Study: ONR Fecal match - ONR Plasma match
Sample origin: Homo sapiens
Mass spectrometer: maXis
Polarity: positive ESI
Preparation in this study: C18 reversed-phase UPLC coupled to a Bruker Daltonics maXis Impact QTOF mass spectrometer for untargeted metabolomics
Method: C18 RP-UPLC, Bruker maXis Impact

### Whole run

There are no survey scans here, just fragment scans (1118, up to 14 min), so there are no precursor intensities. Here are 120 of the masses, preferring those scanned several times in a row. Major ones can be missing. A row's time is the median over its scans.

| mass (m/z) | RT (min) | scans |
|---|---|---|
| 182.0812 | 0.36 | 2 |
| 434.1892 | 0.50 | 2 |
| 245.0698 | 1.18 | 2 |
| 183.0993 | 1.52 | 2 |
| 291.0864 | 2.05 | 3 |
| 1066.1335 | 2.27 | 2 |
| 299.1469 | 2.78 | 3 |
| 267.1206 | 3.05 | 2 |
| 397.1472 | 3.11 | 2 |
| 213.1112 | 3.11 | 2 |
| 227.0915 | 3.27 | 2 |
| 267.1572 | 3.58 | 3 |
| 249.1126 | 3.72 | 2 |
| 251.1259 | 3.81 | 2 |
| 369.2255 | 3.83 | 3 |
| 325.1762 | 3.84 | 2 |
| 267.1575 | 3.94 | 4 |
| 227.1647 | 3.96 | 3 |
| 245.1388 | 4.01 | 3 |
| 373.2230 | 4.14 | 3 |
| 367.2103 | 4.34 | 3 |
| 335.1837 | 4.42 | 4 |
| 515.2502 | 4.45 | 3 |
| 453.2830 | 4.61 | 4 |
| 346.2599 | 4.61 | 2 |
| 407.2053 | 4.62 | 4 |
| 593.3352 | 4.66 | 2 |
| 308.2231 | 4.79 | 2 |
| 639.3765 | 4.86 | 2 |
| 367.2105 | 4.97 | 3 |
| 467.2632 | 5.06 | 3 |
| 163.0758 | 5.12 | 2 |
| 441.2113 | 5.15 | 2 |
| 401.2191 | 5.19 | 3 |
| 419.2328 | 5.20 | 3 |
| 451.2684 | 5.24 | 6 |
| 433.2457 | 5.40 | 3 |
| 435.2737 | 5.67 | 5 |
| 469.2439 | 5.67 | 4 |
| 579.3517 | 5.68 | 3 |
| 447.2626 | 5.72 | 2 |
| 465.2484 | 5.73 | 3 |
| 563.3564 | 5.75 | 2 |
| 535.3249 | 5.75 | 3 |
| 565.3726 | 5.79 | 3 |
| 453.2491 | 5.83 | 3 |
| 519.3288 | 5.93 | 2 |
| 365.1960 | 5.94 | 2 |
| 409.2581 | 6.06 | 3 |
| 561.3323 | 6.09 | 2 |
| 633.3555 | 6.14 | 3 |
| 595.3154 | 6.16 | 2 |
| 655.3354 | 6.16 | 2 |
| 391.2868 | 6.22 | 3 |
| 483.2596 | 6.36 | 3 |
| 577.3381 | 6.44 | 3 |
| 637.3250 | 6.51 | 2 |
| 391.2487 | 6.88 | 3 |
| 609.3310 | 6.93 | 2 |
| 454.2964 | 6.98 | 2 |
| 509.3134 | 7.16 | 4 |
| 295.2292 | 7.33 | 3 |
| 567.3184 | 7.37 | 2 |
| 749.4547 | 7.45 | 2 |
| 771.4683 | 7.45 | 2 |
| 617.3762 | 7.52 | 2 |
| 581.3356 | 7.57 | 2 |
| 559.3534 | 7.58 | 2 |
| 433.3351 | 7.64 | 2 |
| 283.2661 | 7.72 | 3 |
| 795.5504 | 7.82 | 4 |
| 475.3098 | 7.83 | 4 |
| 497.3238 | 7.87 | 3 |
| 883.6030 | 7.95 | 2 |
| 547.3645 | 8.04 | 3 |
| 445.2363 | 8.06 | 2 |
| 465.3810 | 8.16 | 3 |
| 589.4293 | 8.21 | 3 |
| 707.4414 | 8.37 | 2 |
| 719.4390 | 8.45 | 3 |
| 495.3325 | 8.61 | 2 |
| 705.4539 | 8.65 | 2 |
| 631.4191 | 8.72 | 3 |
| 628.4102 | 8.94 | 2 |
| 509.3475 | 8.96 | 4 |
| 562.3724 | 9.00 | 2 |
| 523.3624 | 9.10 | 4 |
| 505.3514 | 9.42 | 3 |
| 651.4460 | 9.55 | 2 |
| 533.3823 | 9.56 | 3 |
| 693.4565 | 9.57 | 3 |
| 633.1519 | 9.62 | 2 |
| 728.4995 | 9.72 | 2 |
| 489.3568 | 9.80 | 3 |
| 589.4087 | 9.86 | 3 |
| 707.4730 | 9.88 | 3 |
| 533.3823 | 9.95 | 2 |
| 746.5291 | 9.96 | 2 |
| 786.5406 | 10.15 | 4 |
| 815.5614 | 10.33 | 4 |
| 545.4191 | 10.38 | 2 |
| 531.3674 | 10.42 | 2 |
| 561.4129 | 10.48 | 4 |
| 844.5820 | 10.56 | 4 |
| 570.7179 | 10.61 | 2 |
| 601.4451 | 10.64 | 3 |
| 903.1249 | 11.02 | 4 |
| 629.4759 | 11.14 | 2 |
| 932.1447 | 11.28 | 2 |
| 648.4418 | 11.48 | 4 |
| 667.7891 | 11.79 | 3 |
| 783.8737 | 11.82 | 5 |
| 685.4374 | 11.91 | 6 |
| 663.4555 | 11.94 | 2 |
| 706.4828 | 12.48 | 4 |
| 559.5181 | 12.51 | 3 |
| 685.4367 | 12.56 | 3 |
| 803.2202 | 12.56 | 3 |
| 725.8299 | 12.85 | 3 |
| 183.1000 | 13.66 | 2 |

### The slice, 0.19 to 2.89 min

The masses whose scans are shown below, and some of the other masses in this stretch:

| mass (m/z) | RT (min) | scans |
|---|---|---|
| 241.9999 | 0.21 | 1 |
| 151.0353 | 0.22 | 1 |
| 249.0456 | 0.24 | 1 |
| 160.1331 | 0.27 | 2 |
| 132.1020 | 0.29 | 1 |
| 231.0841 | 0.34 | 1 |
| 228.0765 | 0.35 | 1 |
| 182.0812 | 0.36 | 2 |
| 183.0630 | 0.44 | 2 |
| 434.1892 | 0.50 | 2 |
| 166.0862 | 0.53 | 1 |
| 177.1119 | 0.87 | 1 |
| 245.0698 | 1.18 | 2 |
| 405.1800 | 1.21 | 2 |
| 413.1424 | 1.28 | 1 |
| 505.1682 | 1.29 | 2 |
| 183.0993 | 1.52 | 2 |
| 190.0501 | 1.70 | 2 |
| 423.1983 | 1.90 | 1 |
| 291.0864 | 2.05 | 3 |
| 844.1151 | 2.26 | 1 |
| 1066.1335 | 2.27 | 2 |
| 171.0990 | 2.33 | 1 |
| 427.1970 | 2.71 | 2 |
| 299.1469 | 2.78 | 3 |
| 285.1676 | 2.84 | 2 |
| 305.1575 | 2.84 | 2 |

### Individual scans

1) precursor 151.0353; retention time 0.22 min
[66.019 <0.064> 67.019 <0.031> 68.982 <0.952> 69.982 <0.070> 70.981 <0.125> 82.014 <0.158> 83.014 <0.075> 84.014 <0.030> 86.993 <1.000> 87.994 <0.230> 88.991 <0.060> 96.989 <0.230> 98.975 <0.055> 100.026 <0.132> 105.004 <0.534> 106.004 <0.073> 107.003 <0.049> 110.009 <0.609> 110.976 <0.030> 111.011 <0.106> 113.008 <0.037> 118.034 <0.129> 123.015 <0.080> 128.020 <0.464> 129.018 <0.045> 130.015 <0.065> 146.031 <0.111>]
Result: Likely magnesium adduct ion: MgC5H7N2O2+. Estimated probability 0.53.

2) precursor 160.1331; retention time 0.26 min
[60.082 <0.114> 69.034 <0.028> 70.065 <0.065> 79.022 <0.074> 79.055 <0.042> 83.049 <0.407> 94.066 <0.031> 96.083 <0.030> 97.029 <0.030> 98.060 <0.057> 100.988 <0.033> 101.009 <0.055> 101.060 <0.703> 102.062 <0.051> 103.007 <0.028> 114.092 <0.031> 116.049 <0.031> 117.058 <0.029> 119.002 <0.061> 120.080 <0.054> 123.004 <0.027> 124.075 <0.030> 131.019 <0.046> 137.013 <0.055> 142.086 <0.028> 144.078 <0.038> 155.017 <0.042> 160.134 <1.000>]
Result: The ion is C8H18NO2+. Estimated probability 0.93.
Annotated peaks: m/z 160.134 C8H18NO2+ precursor | m/z 114.092 C6H12NO+ | m/z 101.060 C5H9O2+ | m/z 98.060 C5H8NO+ | m/z 96.083 C6H10N+ | m/z 94.066 C6H8N+ | m/z 83.049 C5H7O+ | m/z 79.055 C6H7+ | m/z 70.065 C4H8N+ | m/z 69.034 C4H5O+ | m/z 60.082 C3H10N+
Ranked candidates for C8H18NO2 [M]+: (2-hydroxy-4-oxopentyl)-trimethylazanium, CC(=O)CC(O)C[N+](C)(C)C, p=0.26 | other, p=0.74

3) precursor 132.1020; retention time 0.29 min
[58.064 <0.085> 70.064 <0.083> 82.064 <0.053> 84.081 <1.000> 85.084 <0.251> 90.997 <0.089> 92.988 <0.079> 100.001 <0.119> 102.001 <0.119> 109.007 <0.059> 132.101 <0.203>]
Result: Ion C6H14NO2+, likely [M+H]+ of C6H13NO2; structure open. Estimated probability 0.95.
Annotated peaks: m/z 132.101 C6H14NO2+ precursor | m/z 84.081 C5H10N+ | m/z 82.064 C5H8N+ | m/z 70.064 C4H8N+ | m/z 58.064 C3H8N+
Ranked candidates for C6H13NO2 [M+H]+: 4-(2-Hydroxyethyl)morpholine, OCCN1CCOCC1, p=0.11 | other, p=0.89

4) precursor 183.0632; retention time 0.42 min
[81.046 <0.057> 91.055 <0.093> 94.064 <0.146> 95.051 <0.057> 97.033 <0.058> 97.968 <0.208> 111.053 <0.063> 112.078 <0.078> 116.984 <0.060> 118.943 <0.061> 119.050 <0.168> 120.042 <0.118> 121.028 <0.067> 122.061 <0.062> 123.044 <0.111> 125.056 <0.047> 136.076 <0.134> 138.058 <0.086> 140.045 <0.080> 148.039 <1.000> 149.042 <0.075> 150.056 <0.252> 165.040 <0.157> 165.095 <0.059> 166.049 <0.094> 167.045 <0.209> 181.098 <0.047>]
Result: Fragments with one fitting formula: 140.045 C5H6N3O2+.

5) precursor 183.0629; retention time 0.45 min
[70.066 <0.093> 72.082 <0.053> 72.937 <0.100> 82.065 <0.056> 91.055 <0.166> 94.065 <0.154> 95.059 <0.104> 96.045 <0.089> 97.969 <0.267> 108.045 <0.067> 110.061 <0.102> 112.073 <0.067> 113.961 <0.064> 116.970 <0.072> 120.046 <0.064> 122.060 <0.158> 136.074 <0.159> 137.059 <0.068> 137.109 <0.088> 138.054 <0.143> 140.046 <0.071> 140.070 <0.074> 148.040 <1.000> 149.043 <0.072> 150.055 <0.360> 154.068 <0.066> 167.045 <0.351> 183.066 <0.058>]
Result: Unknown.

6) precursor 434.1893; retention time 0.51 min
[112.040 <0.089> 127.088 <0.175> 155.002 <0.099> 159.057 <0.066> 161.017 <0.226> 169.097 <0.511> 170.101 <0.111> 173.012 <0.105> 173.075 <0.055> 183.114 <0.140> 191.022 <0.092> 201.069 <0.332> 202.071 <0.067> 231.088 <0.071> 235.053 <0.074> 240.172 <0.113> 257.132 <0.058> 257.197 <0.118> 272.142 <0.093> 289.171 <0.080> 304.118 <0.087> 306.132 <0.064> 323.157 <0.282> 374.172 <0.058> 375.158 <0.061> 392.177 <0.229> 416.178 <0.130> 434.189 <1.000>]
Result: Ion C17H32N5O4S2+, likely [M+H]+ of C17H31N5O4S2; structure open. A better scan would help confirm this. Estimated probability 0.81.
Annotated peaks: m/z 434.189 C17H32N5O4S2+ precursor | m/z 416.178 C17H30N5O3S2+ | m/z 392.177 C15H30N5O3S2+ | m/z 374.172 C15H28N5O2S2+ | m/z 306.132 C12H24N3O2S2+ | m/z 304.118 C12H22N3O2S2+ | m/z 289.171 C12H25N4O2S+ | m/z 257.197 C12H25N4O2+ | m/z 240.172 C12H22N3O2+ | m/z 183.114 C9H15N2O2+ | m/z 173.075 C7H13N2OS+ | m/z 169.097 C8H13N2O2+ | m/z 161.017 C8H5N2S+ | m/z 155.002 C4H3N4OS+ | m/z 127.088 C6H11N2O+ | m/z 112.040 C5H6NO2+

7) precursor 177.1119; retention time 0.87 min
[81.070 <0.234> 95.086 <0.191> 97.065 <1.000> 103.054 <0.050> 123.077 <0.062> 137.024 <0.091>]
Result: Ion C8H17O4+, likely [M+H]+ of C8H16O4; structure open. Estimated probability 0.97.
Annotated peaks: m/z 97.065 C6H9O+ | m/z 95.086 C7H11+ | m/z 81.070 C6H9+
Ranked candidates for C8H16O4 [M+H]+: CC(O)C1(O)CCC(O)OC1C (in silico), p=0.14 | 2,4,6-trimethyloxane-3,4,5-triol, CC1OC(C)C(O)C(C)(O)C1O, p=0.10 | other, p=0.76

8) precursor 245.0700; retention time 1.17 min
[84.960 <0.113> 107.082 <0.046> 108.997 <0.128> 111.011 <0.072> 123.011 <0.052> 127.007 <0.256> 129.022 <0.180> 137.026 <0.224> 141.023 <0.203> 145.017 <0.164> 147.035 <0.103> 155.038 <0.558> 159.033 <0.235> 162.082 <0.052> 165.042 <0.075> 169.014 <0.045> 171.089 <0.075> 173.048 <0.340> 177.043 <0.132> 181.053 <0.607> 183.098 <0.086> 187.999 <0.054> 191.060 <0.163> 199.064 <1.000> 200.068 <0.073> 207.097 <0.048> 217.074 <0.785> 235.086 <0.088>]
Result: Neutral losses: CO to 217.074, CH2O2 to 199.064, CH2O2 + H2O to 181.053. Tentative formulas, best first: C10H14ClN2O3+, score 0.18; C9H14N2O4P+, score 0.09.

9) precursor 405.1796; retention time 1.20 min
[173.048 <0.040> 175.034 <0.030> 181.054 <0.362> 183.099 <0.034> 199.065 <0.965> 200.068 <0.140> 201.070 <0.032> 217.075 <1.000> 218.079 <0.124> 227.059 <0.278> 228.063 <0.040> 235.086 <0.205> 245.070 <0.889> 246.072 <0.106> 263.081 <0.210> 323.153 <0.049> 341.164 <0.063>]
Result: Tentative formulas, best first: C19H25N4O6+, score 0.20.

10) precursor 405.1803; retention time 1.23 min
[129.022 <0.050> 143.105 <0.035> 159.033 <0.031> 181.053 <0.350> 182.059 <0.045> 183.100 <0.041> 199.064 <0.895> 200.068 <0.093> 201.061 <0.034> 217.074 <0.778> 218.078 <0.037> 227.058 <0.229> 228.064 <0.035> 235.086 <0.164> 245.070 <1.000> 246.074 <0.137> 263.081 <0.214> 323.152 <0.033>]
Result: Tentative formulas, best first: C19H25N4O6+, score 0.15.

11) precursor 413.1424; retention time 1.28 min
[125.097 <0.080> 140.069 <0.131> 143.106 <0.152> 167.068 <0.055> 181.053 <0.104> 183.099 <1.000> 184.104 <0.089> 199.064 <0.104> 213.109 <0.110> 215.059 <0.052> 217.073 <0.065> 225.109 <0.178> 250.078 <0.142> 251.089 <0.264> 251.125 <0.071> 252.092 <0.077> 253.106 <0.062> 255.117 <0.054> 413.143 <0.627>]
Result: Neutral losses: C6H10O5 to 251.089.

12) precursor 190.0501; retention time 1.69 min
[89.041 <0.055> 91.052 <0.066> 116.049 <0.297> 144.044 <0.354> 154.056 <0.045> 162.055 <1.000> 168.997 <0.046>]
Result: [M+H]+ of C10H7NO3, probably Kynurenic acid, O=C(O)c1cc(=O)c2ccccc2[nH]1. Estimated probability 0.78. Class: Quinolines and derivatives.
Annotated peaks: m/z 162.055 C9H8NO2+ | m/z 144.044 C9H6NO+ | m/z 116.049 C8H6N+
Ranked candidates for C10H7NO3 [M+H]+: Kynurenic acid, O=C(O)c1cc(=O)c2ccccc2[nH]1, p=0.78 | 8-hydroxy-2-quinolinecarboxylic acid, O=C(O)c1ccc2cccc(O)c2n1, p=0.05 | other, p=0.17

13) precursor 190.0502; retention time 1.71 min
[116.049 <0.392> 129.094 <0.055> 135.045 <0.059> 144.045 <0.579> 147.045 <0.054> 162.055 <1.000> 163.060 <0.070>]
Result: [M+H]+ of C10H7NO3, probably Kynurenic acid, O=C(O)c1cc(=O)c2ccccc2[nH]1. Estimated probability 0.78.
Annotated peaks: m/z 162.055 C9H8NO2+ | m/z 147.045 C9H7O2+ | m/z 144.045 C9H6NO+ | m/z 135.045 C8H7O2+ | m/z 116.049 C8H6N+
Ranked candidates for C10H7NO3 [M+H]+: Kynurenic acid, O=C(O)c1cc(=O)c2ccccc2[nH]1, p=0.78 | 8-hydroxy-2-quinolinecarboxylic acid, O=C(O)c1ccc2cccc(O)c2n1, p=0.05 | other, p=0.17

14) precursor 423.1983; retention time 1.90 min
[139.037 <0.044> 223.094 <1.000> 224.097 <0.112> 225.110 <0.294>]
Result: Best ion formula, uncertain: C20H32NaO8+. Estimated probability 0.70.
Annotated peaks: m/z 225.110 C10H18NaO4+ | m/z 223.094 C10H16NaO4+ | m/z 139.037 C5H8NaO3+

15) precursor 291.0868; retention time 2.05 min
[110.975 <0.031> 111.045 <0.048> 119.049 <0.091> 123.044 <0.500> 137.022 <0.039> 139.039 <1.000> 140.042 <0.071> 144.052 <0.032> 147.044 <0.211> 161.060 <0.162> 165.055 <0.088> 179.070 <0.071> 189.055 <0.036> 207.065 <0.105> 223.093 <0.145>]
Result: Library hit: epicatechin; C15H14O6; [M+H]+; Oc1cc(O)c2c(c1)OC(c1ccc(O)c(O)c1)C(O)C2. Could also be 3`,4,4`,5,7-Pentahydroxyflavan (Oc1cc(O)c2c(c1)OC(c1ccc(O)c(O)c1)CC2O).
Annotated peaks: m/z 207.065 C11H11O4+ | m/z 189.055 C11H9O3+ | m/z 179.070 C10H11O3+ | m/z 165.055 C9H9O3+ | m/z 161.060 C10H9O2+ | m/z 147.044 C9H7O2+ | m/z 139.039 C7H7O3+ | m/z 123.044 C7H7O2+ | m/z 119.049 C8H7O+ | m/z 111.045 C6H7O2+

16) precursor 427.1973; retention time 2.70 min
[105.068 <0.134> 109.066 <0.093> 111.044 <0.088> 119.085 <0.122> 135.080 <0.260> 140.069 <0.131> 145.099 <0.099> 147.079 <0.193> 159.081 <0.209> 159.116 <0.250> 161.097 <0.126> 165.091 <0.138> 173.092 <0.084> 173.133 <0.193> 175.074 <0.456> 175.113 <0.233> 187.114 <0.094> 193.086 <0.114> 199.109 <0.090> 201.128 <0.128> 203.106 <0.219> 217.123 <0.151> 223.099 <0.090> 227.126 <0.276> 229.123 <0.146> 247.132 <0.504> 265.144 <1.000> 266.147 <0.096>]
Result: Ion C21H31O9+, likely [M+H]+ of C21H30O9; structure open. Estimated probability 0.88.
Annotated peaks: m/z 265.144 C15H21O4+ | m/z 247.132 C15H19O3+ | m/z 229.123 C15H17O2+ | m/z 223.099 C12H15O4+ | m/z 217.123 C14H17O2+ | m/z 203.106 C13H15O2+ | m/z 201.128 C14H17O+ | m/z 193.086 C11H13O3+ | m/z 187.114 C13H15O+ | m/z 175.113 C12H15O+ | m/z 173.133 C13H17+ | m/z 165.091 C10H13O2+ | m/z 161.097 C11H13O+ | m/z 159.116 C12H15+ | m/z 159.081 C11H11O+ | m/z 135.080 C9H11O+ | m/z 119.085 C9H11+ | m/z 111.044 C6H7O2+ | m/z 109.066 C7H9O+

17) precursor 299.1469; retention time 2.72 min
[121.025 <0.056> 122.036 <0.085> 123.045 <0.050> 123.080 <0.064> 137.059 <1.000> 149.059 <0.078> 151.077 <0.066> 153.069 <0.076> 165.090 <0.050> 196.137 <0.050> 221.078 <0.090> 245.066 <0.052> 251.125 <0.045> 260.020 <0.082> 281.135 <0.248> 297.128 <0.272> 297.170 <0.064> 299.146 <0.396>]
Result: Neutral losses: H2O to 281.135. Tentative formulas, best first: C13H24NaO6+, score 0.09.

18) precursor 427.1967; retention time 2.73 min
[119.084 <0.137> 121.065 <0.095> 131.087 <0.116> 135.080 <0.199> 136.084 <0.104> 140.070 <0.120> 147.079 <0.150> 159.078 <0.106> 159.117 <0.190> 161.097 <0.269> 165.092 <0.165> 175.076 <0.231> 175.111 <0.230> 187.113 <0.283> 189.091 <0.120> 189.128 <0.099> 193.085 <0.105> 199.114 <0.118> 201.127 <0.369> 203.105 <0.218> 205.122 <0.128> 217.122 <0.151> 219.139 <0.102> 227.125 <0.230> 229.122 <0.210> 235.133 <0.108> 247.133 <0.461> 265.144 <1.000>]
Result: Ion C21H31O9+, likely [M+H]+ of C21H30O9; structure open. Estimated probability 0.89.
Annotated peaks: m/z 265.144 C15H21O4+ | m/z 247.133 C15H19O3+ | m/z 235.133 C14H19O3+ | m/z 229.122 C15H17O2+ | m/z 219.139 C14H19O2+ | m/z 217.122 C14H17O2+ | m/z 205.122 C13H17O2+ | m/z 201.127 C14H17O+ | m/z 199.114 C14H15O+ | m/z 189.128 C13H17O+ | m/z 189.091 C12H13O2+ | m/z 187.113 C13H15O+ | m/z 175.111 C12H15O+ | m/z 175.076 C11H11O2+ | m/z 165.092 C10H13O2+ | m/z 161.097 C11H13O+ | m/z 159.117 C12H15+ | m/z 135.080 C9H11O+ | m/z 131.087 C10H11+ | m/z 121.065 C8H9O+

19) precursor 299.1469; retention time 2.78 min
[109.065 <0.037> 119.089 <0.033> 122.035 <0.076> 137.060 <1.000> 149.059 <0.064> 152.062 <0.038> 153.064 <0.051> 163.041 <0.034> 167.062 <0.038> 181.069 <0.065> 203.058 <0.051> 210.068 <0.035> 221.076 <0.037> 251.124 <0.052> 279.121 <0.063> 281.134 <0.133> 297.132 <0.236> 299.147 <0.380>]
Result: Neutral losses: H2O to 281.134. Tentative formulas, best first: C10H23N2O8+, score 0.24.

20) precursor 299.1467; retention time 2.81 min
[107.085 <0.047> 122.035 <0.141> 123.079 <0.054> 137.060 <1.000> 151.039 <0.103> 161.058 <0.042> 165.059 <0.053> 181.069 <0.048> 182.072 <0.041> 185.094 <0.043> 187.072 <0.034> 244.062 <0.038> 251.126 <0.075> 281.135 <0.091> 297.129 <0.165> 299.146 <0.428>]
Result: Tentative formulas, best first: C10H23N2O8+, score 0.29.

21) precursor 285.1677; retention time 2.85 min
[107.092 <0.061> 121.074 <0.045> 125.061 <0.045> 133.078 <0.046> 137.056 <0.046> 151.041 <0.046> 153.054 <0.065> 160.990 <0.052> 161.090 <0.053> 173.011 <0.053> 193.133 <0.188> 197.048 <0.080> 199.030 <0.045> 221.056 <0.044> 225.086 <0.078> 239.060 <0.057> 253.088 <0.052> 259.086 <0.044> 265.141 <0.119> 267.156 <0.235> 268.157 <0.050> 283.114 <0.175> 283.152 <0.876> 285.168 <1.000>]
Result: Neutral losses: H2O to 267.156. Tentative formulas, best first: C10H25N2O7+, score 0.59. The first would be C10H24N2O7 as [M+H]+. Assuming C10H25N2O7+: fragment formulas: 267.156 C10H23N2O6+, 153.054 C8H9O3+, 151.041 C8H7O3+, 137.056 C3H9N2O4+, 125.061 C7H9O2+.

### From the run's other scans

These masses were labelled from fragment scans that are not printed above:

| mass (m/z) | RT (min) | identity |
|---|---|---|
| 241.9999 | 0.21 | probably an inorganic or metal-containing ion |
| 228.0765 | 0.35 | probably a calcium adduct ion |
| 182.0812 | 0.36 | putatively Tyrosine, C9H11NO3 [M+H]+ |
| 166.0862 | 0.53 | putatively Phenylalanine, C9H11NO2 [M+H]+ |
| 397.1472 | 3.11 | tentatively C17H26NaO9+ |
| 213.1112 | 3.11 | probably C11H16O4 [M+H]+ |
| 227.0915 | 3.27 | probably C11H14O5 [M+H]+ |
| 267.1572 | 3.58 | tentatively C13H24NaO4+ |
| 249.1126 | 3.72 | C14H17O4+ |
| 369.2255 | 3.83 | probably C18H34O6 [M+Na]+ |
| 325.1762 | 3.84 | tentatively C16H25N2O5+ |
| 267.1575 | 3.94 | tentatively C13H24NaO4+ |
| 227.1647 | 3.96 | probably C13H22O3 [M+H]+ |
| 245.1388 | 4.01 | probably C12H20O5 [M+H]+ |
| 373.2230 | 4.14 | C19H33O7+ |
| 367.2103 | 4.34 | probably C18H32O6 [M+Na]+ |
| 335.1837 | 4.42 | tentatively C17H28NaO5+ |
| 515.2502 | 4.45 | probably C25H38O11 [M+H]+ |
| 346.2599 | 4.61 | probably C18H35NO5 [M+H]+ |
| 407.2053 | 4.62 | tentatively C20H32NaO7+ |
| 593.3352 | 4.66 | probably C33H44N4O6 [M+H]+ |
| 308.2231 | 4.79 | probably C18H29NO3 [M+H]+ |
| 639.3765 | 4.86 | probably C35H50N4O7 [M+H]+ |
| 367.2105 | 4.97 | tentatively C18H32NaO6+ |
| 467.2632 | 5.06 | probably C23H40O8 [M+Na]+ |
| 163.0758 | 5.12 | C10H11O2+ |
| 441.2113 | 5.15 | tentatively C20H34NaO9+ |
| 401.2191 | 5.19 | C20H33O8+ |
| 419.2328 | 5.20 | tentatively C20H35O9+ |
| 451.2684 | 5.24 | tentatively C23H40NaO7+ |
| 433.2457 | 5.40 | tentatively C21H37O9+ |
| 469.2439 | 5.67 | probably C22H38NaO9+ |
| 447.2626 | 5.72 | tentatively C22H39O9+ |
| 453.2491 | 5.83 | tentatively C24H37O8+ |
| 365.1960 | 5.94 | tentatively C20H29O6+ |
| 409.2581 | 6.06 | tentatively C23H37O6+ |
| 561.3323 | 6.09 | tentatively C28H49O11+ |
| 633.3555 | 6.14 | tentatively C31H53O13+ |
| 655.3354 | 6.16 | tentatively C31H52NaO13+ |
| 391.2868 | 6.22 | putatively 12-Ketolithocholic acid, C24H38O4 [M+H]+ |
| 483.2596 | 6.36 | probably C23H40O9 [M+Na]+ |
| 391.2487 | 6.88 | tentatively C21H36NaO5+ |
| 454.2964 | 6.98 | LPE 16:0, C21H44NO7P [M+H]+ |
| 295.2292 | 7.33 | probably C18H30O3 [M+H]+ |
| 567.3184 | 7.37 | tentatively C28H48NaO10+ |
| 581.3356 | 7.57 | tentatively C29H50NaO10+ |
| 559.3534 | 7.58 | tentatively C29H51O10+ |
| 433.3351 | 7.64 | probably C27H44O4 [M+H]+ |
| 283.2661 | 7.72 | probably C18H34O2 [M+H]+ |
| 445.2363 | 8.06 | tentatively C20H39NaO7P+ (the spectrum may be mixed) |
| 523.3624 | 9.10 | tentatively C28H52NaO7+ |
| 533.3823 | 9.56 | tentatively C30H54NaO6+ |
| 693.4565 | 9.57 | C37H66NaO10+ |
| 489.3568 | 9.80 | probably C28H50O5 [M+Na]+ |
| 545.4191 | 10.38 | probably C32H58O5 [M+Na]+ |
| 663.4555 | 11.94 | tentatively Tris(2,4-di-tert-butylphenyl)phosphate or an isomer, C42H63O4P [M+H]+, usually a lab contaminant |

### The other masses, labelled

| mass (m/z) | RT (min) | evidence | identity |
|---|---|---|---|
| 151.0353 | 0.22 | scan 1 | probably a magnesium adduct ion |
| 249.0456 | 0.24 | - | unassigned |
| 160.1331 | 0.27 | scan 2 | C8H18NO2+ |
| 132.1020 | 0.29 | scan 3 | probably C6H13NO2 [M+H]+ |
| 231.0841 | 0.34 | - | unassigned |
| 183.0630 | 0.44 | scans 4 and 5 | unassigned |
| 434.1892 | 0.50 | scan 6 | probably C17H31N5O4S2 [M+H]+ |
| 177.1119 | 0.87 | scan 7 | probably C8H16O4 [M+H]+ |
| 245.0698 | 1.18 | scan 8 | unassigned |
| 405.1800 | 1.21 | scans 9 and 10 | unassigned |
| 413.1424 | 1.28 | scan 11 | unassigned |
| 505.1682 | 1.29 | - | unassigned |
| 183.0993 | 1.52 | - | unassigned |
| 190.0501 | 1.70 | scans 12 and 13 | likely Kynurenic acid, C10H7NO3 [M+H]+ |
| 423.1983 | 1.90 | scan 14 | tentatively C20H32NaO8+ |
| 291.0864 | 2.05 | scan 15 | putatively epicatechin or an isomer, C15H14O6 [M+H]+ |
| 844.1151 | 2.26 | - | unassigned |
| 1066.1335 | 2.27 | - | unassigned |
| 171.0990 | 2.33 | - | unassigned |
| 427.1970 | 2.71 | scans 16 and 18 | probably C21H30O9 [M+H]+ |
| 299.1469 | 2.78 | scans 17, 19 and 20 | unassigned |
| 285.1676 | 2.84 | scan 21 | unassigned |
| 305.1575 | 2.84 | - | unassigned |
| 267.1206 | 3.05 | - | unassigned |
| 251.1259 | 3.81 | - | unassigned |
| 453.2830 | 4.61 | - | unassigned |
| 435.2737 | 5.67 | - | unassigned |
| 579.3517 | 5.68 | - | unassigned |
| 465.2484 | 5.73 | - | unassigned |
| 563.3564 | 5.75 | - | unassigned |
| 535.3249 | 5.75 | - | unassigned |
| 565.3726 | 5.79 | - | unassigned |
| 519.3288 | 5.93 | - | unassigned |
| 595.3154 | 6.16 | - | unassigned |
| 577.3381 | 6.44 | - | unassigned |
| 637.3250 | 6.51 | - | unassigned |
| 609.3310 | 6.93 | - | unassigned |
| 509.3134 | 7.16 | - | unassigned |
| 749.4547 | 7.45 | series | likely a PEG-type polymer or detergent, one of a series with steps of C2H4O |
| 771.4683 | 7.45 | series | likely a PEG-type polymer or detergent, one of a series with steps of C2H4O |
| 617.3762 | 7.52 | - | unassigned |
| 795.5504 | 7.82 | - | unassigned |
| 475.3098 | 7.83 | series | likely a PEG-type polymer or detergent, one of a series with steps of C2H4O |
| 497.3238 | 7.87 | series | likely a PEG-type polymer or detergent, one of a series with steps of C2H4O |
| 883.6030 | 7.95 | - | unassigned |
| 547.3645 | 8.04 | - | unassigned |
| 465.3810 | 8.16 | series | likely a PEG-type polymer or detergent, one of a series with steps of C2H4O |
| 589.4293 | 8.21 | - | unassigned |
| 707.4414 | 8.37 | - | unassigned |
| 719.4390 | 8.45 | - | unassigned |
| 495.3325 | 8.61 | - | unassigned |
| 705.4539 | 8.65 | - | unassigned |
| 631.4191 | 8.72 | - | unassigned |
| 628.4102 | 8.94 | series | likely a PEG-type polymer or detergent, one of a series with steps of C2H4O |
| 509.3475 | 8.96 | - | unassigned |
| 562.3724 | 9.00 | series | likely a PEG-type polymer or detergent, one of a series with steps of C2H4O |
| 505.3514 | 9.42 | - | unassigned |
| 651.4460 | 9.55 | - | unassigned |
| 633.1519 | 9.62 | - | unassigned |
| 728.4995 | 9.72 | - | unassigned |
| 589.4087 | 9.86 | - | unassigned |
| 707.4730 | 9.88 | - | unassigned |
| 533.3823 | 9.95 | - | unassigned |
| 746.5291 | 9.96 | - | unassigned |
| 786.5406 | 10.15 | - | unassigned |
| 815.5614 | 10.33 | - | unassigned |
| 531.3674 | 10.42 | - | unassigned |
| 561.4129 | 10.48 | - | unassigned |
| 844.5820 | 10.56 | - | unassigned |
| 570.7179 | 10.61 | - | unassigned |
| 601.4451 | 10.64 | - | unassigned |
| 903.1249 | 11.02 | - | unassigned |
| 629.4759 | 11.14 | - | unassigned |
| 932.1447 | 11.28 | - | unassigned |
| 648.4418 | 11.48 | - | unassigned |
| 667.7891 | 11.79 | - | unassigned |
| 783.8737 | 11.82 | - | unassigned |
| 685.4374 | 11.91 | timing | probably [M+Na]+ of the molecule that gives 663.4555 (tentatively Tris(2,4-di-tert-butylphenyl)phosphate or an isomer), usually a lab contaminant |
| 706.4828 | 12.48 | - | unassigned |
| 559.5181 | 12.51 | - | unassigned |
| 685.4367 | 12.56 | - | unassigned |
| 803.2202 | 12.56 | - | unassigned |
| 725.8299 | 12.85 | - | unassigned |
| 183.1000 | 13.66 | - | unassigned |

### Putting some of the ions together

- At 11.94 min, 2 masses probably come from one molecule, tentatively Tris(2,4-di-tert-butylphenyl)phosphate or an isomer (C42H63O4P), usually a lab contaminant: 663.4555 [M+H]+ and 685.4374 [M+Na]+.